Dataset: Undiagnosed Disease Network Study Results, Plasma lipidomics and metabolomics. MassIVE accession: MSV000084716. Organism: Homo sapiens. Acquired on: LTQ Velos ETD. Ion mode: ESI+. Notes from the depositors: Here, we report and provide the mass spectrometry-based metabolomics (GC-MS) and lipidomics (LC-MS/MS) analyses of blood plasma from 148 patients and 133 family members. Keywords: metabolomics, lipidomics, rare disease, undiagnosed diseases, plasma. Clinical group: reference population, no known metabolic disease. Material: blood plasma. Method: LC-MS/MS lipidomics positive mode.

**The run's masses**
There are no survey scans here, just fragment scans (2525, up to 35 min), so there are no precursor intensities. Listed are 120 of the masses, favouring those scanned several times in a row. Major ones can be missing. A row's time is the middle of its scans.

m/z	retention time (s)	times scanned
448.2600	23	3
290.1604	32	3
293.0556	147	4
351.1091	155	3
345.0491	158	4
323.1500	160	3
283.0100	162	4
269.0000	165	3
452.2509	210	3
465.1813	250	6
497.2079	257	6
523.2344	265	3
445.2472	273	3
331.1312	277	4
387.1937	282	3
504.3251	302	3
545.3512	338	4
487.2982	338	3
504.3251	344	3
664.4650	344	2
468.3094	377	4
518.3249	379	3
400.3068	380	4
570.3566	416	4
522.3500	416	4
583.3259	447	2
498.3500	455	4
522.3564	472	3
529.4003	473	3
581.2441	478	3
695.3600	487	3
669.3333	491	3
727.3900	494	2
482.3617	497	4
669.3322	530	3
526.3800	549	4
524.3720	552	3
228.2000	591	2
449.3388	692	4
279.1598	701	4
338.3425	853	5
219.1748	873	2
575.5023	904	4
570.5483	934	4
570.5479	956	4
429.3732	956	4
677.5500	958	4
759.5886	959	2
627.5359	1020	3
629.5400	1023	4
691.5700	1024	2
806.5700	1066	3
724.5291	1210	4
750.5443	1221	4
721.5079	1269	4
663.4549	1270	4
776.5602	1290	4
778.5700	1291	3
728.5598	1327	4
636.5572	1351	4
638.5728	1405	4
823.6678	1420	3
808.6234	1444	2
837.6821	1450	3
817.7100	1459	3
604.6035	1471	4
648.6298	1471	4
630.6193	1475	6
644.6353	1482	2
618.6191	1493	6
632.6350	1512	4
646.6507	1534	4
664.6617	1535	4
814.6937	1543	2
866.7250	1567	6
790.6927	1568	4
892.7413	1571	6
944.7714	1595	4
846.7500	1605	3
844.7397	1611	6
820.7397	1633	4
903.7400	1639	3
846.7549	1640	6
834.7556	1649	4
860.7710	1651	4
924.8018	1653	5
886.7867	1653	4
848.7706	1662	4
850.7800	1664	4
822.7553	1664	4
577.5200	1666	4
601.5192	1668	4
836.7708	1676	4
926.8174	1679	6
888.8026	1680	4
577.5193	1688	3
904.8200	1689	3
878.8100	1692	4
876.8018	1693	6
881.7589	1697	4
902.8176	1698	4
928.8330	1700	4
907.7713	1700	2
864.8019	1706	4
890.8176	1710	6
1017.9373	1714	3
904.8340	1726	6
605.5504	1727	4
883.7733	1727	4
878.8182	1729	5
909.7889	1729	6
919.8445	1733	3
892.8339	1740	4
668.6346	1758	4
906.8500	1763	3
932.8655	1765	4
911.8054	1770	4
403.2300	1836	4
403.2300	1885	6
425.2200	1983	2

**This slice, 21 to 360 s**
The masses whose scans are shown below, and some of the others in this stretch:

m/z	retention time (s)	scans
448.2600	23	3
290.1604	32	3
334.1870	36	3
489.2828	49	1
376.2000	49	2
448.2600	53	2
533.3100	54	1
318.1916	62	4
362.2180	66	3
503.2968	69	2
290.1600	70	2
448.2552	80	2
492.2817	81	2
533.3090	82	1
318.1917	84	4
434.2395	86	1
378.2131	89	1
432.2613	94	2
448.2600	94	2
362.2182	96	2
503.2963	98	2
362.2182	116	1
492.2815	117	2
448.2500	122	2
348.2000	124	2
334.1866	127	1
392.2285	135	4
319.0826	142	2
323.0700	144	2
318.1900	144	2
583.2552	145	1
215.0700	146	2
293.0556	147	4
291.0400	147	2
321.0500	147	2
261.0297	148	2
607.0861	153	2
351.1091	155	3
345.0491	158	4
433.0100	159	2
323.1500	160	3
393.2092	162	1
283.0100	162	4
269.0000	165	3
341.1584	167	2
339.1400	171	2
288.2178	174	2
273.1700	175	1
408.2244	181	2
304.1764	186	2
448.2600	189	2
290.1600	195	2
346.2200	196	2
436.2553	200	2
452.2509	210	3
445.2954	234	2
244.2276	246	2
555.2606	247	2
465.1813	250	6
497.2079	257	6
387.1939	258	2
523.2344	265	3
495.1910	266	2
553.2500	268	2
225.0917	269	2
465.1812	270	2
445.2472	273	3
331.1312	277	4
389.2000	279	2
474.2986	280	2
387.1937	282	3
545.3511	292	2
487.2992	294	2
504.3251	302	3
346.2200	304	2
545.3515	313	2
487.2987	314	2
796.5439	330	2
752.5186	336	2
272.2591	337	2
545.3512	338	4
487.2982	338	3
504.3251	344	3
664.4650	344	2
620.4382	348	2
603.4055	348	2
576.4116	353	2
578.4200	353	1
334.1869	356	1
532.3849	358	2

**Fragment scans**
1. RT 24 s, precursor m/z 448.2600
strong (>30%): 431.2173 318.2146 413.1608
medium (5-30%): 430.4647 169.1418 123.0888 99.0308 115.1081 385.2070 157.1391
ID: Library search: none. No confident formula.

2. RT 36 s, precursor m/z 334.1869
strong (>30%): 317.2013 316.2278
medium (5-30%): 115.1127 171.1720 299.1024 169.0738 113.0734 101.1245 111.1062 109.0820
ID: Tentative composition C15H28NO7+. A better scan would help confirm this. Much of the strong signal is not assigned to this ion.

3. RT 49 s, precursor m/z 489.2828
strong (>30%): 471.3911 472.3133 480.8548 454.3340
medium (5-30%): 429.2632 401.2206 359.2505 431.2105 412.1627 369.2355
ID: Tentative composition C26H42NaO7+. Much of the strong signal is not assigned to this ion.

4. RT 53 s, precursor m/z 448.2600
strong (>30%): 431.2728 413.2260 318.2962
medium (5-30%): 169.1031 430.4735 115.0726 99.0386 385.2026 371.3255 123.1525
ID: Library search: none. No confident formula.

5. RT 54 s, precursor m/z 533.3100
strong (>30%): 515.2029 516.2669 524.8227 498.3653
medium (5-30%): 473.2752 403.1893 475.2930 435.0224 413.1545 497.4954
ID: Tentative composition C28H46NaO8+. A better scan would help confirm this. Much of the strong signal is not assigned to this ion.

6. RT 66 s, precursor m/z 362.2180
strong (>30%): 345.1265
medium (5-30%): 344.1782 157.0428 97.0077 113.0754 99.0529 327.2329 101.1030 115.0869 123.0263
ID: The ion is C17H32NO7+. A better scan would help confirm this. Much of the strong signal is not assigned to this ion.

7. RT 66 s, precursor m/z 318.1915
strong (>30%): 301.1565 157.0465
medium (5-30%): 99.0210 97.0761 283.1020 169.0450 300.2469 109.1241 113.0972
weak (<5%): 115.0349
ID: The ion is C15H28NO6+. A better scan would help confirm this. Much of the strong signal is not assigned to this ion.

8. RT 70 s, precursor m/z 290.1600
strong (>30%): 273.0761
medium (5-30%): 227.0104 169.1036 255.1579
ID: The ion is C13H24NO6+. A better scan would help confirm this. Much of the strong signal is not assigned to this ion.

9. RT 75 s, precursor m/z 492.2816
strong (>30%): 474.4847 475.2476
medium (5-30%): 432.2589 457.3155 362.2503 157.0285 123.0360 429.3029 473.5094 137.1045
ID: Tentative composition C23H42NO10+. A better scan would help confirm this. Much of the strong signal is not assigned to this ion.

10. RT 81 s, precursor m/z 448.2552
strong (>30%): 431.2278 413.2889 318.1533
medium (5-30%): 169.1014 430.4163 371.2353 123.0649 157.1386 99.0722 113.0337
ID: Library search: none. No confident formula. Precursor loses NH3 to 431.2278. Fragments with one fitting formula: 169.1014 C13H13+.

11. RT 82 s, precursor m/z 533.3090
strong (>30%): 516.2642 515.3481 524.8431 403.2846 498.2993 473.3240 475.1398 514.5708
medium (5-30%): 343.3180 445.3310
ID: Tentative composition C30H45O8+. A better scan would help confirm this. Much of the strong signal is not assigned to this ion.

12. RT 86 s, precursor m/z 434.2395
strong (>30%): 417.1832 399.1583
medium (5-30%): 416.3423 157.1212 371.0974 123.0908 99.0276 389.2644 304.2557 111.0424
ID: Tentative composition C20H36NO9+. A better scan would help confirm this. Much of the strong signal is not assigned to this ion.

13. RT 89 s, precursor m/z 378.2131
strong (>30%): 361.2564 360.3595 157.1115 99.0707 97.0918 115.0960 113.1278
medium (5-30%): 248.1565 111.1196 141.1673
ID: Tentative composition C17H32NO8+. A better scan would help confirm this. Much of the strong signal is not assigned to this ion.

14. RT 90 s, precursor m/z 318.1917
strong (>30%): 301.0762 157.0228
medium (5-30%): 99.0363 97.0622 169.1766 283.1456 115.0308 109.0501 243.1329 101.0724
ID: The ion is C15H28NO6+. A better scan would help confirm this. Much of the strong signal is not assigned to this ion.

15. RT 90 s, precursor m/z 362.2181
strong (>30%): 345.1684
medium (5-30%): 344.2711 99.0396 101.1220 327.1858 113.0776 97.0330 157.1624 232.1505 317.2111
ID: The ion is C17H32NO7+. A better scan would help confirm this. Much of the strong signal is not assigned to this ion.

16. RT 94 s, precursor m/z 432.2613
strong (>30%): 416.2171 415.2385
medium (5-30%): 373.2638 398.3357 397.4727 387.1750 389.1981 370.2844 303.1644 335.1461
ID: Tentative composition C21H38NO8+. A better scan would help confirm this. Much of the strong signal is not assigned to this ion.

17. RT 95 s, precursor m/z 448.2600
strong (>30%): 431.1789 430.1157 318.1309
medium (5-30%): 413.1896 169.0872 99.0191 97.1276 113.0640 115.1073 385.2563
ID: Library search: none. No confident formula. Fragments with one fitting formula: 99.0191 C3H3N2O2+.

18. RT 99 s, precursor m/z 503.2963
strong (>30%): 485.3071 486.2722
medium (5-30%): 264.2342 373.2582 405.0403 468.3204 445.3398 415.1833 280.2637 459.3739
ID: Tentative composition C27H44NaO7+. A better scan would help confirm this.

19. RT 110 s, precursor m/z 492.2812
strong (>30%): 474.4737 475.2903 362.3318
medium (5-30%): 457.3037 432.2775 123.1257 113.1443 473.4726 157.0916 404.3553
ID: The ion is C23H42NO10+. A better scan would help confirm this. Much of the strong signal is not assigned to this ion.

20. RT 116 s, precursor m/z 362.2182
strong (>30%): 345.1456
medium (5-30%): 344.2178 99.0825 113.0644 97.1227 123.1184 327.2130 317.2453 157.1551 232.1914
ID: The ion is C17H32NO7+. A better scan would help confirm this. Much of the strong signal is not assigned to this ion.

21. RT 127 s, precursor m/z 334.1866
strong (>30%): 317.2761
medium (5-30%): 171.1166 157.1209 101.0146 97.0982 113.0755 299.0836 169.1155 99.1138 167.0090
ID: The ion is C15H28NO7+. A better scan would help confirm this. Much of the strong signal is not assigned to this ion.

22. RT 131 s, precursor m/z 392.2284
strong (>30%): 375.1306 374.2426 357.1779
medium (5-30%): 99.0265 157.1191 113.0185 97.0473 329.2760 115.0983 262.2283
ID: Tentative composition C18H34NO8+. A better scan would help confirm this. Much of the strong signal is not assigned to this ion.

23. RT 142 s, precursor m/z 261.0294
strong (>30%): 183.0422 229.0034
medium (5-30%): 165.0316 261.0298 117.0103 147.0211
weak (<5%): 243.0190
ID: Reads as metal adduct ion.

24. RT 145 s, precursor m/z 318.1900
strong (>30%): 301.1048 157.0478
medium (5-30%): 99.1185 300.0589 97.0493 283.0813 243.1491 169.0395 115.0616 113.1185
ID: The ion is C15H28NO6+. A better scan would help confirm this. Much of the strong signal is not assigned to this ion.

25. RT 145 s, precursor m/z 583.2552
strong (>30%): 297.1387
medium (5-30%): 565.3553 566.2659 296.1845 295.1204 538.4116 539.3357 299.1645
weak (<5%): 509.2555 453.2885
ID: Tentative composition C33H35N4O6+. A better scan would help confirm this.
Fragment ions: 295.1204 C16H15N4O2+; 296.1845 C14H24N4O3+•; 297.1387 C21H17N2+; 299.1645 C19H23O3+; 509.2555 C31H33N4O3+ (loss of C2H2O3)

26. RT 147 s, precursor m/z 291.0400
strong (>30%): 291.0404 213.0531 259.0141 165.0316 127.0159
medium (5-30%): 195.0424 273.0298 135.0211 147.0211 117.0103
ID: Reads as metal adduct ion.

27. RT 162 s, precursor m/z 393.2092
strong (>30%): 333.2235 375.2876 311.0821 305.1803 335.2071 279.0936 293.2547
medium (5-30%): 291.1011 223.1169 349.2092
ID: Tentative composition C16H34NaO9+. Another ion of the same compound would help confirm this.

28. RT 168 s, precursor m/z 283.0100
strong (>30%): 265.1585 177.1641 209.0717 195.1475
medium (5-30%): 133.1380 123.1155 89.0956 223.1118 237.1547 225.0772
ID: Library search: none. No confident formula.

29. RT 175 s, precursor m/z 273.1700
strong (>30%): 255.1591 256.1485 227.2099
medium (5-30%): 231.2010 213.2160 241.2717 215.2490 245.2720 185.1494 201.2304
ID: Tentative composition C14H25O5+.

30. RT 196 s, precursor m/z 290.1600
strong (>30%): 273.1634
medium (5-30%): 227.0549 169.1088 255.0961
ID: The ion is C13H24NO6+. A better scan would help confirm this. Much of the strong signal is not assigned to this ion.

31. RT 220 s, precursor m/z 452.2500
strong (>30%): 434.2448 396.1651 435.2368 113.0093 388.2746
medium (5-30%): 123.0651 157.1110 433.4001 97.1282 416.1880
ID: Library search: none. No confident formula.

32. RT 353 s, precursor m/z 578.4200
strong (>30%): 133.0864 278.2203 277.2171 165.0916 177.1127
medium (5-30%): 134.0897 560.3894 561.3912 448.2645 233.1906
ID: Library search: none. No confident formula. Fragments with one fitting formula: 133.0864 C6H13O3+. Commonly read as 133.0864 (polyethylene glycol unit), though other structures fit.

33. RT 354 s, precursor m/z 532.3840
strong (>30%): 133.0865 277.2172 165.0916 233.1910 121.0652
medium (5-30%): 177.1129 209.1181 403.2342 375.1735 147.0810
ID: Likely CC(C)(C)CC(C)(C)c1ccc(OCCOCCOCCOCCOCCOCCOCCO)cc1 (C28H50O8, [M+NH4]+). Class: Benzene and substituted derivatives.
Fragment ions: 121.0652 C8H9O+; 147.0810 C10H11O+; 165.0916 C10H13O2+; 209.1181 C12H17O3+; 233.1910 C16H25O+ from *CCOc1ccc(C(C)(C)CC(C)(C)C)cc1; 277.2172 C18H29O2+ from *CCOCCOc1ccc(C(C)(C)CC(C)(C)C)cc1; 403.2342 C20H35O8+ from *c1ccc(OCCOCCOCCOCCOCCOCCOCCO)cc1
Candidates for C28H50O8 [M+NH4]+, with the chance of each: CC(C)(C)CC(C)(C)c1ccc(OCCOCCOCCOCCOCCOCCOCCO)cc1: 0.73; other: 0.27

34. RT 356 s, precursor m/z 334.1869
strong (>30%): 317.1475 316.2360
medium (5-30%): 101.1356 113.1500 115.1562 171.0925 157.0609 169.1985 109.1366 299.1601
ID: The ion is C15H28NO7+. A better scan would help confirm this. Much of the strong signal is not assigned to this ion.

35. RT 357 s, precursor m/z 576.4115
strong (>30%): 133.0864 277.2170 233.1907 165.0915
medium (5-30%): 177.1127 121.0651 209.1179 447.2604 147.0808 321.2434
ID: [M+NH4]+ of C30H54O9; best candidate, uncertain: Anapoe-X-114, CC(C)(C)CC(C)(C)c1ccc(OCCOCCOCCOCCOCCOCCOCCOCCO)cc1. Class: Benzene and substituted derivatives.
Fragment ions: 121.0651 C8H9O+; 133.0864 C6H13O3+; 147.0808 C10H11O+; 165.0915 C10H13O2+; 177.1127 C8H17O4+; 209.1179 C12H17O3+; 233.1907 C16H25O+; 277.2170 C18H29O2+; 447.2604 C22H39O9+
Candidates for C30H54O9 [M+NH4]+, with the chance of each: Anapoe-X-114, CC(C)(C)CC(C)(C)c1ccc(OCCOCCOCCOCCOCCOCCOCCOCCO)cc1: 0.61; other: 0.39

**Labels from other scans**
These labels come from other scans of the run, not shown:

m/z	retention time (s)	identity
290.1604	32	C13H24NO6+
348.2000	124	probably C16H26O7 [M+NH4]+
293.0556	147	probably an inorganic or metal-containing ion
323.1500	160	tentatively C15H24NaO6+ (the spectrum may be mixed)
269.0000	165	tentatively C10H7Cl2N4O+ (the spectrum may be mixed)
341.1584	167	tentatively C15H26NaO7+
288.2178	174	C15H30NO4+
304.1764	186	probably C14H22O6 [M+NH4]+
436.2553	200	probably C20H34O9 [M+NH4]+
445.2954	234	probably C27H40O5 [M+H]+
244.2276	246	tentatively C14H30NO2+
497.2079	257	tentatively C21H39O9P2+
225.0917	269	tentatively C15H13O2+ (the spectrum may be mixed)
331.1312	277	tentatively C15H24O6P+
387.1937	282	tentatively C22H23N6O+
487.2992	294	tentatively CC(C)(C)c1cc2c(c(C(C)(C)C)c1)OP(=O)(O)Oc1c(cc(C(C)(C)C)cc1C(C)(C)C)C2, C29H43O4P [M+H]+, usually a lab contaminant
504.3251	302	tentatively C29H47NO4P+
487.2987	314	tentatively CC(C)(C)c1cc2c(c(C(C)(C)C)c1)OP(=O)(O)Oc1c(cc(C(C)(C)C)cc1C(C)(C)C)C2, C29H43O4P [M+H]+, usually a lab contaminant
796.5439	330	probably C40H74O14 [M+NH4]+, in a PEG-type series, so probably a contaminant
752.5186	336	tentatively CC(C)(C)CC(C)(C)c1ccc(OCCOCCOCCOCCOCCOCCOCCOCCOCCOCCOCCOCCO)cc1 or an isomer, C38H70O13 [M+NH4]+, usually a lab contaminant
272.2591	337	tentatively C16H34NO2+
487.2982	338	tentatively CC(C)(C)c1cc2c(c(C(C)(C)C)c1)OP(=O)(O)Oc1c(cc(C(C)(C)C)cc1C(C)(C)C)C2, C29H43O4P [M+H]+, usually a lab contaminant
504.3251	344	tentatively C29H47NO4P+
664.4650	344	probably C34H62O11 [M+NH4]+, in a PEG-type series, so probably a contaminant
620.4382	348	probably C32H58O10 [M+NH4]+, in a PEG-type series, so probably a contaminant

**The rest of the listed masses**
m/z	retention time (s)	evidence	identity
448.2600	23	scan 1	not assigned
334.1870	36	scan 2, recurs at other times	tentatively C15H28NO7+ (the spectrum may be mixed) (perhaps background, or a peak's tail)
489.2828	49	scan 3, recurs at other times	tentatively C26H42NaO7+ (the spectrum may be mixed) (perhaps background, or a peak's tail)
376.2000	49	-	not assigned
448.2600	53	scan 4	not assigned
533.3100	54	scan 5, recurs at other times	tentatively C28H46NaO8+ (the spectrum may be mixed) (perhaps background, or a peak's tail)
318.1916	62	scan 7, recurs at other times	probably C15H28NO6+ (the spectrum may be mixed) (perhaps background, or a peak's tail)
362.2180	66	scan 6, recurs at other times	probably C17H32NO7+ (the spectrum may be mixed) (perhaps background, or a peak's tail)
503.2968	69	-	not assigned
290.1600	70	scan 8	probably C13H24NO6+ (the spectrum may be mixed)
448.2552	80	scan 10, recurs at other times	not assigned (perhaps background, or a peak's tail)
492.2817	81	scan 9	tentatively C23H42NO10+ (the spectrum may be mixed)
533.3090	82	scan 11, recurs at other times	tentatively C30H45O8+ (the spectrum may be mixed) (perhaps background, or a peak's tail)
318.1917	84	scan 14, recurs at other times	probably C15H28NO6+ (the spectrum may be mixed) (perhaps background, or a peak's tail)
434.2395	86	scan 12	tentatively C20H36NO9+ (the spectrum may be mixed)
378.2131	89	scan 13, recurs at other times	tentatively C17H32NO8+ (the spectrum may be mixed) (perhaps background, or a peak's tail)
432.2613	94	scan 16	tentatively C21H38NO8+ (the spectrum may be mixed)
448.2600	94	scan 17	not assigned
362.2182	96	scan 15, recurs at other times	probably C17H32NO7+ (the spectrum may be mixed) (perhaps background, or a peak's tail)
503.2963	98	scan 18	tentatively C27H44NaO7+
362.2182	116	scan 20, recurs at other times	probably C17H32NO7+ (the spectrum may be mixed) (perhaps background, or a peak's tail)
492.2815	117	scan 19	probably C23H42NO10+ (the spectrum may be mixed)
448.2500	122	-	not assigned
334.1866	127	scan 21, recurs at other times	probably C15H28NO7+ (the spectrum may be mixed) (perhaps background, or a peak's tail)
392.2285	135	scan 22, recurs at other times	tentatively C18H34NO8+ (the spectrum may be mixed) (perhaps background, or a peak's tail)
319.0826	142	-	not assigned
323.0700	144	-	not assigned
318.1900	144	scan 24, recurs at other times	probably C15H28NO6+ (the spectrum may be mixed) (perhaps background, or a peak's tail)
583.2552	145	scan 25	tentatively C33H35N4O6+
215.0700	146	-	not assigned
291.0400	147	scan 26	probably a metal adduct ion
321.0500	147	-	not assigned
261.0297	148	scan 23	probably a metal adduct ion
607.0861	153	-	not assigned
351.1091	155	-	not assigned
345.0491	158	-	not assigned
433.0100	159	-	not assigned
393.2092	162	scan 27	tentatively C16H34NaO9+
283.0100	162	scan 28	not assigned
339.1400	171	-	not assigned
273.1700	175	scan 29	tentatively C14H25O5+
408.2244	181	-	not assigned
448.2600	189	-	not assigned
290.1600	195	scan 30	probably C13H24NO6+ (the spectrum may be mixed)
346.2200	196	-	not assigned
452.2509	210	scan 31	not assigned
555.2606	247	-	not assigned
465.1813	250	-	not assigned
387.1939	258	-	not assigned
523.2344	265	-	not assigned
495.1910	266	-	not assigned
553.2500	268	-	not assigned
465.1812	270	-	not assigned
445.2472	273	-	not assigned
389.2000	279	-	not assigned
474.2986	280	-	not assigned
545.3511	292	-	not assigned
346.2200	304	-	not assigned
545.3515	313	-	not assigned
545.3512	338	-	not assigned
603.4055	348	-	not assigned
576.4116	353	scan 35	tentatively Anapoe-X-114, C30H54O9 [M+NH4]+, usually a lab contaminant
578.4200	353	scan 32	not assigned
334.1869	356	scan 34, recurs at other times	probably C15H28NO7+ (the spectrum may be mixed) (perhaps background, or a peak's tail)
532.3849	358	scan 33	likely CC(C)(C)CC(C)(C)c1ccc(OCCOCCOCCOCCOCCOCCOCCO)cc1, C28H50O8 [M+NH4]+, usually a lab contaminant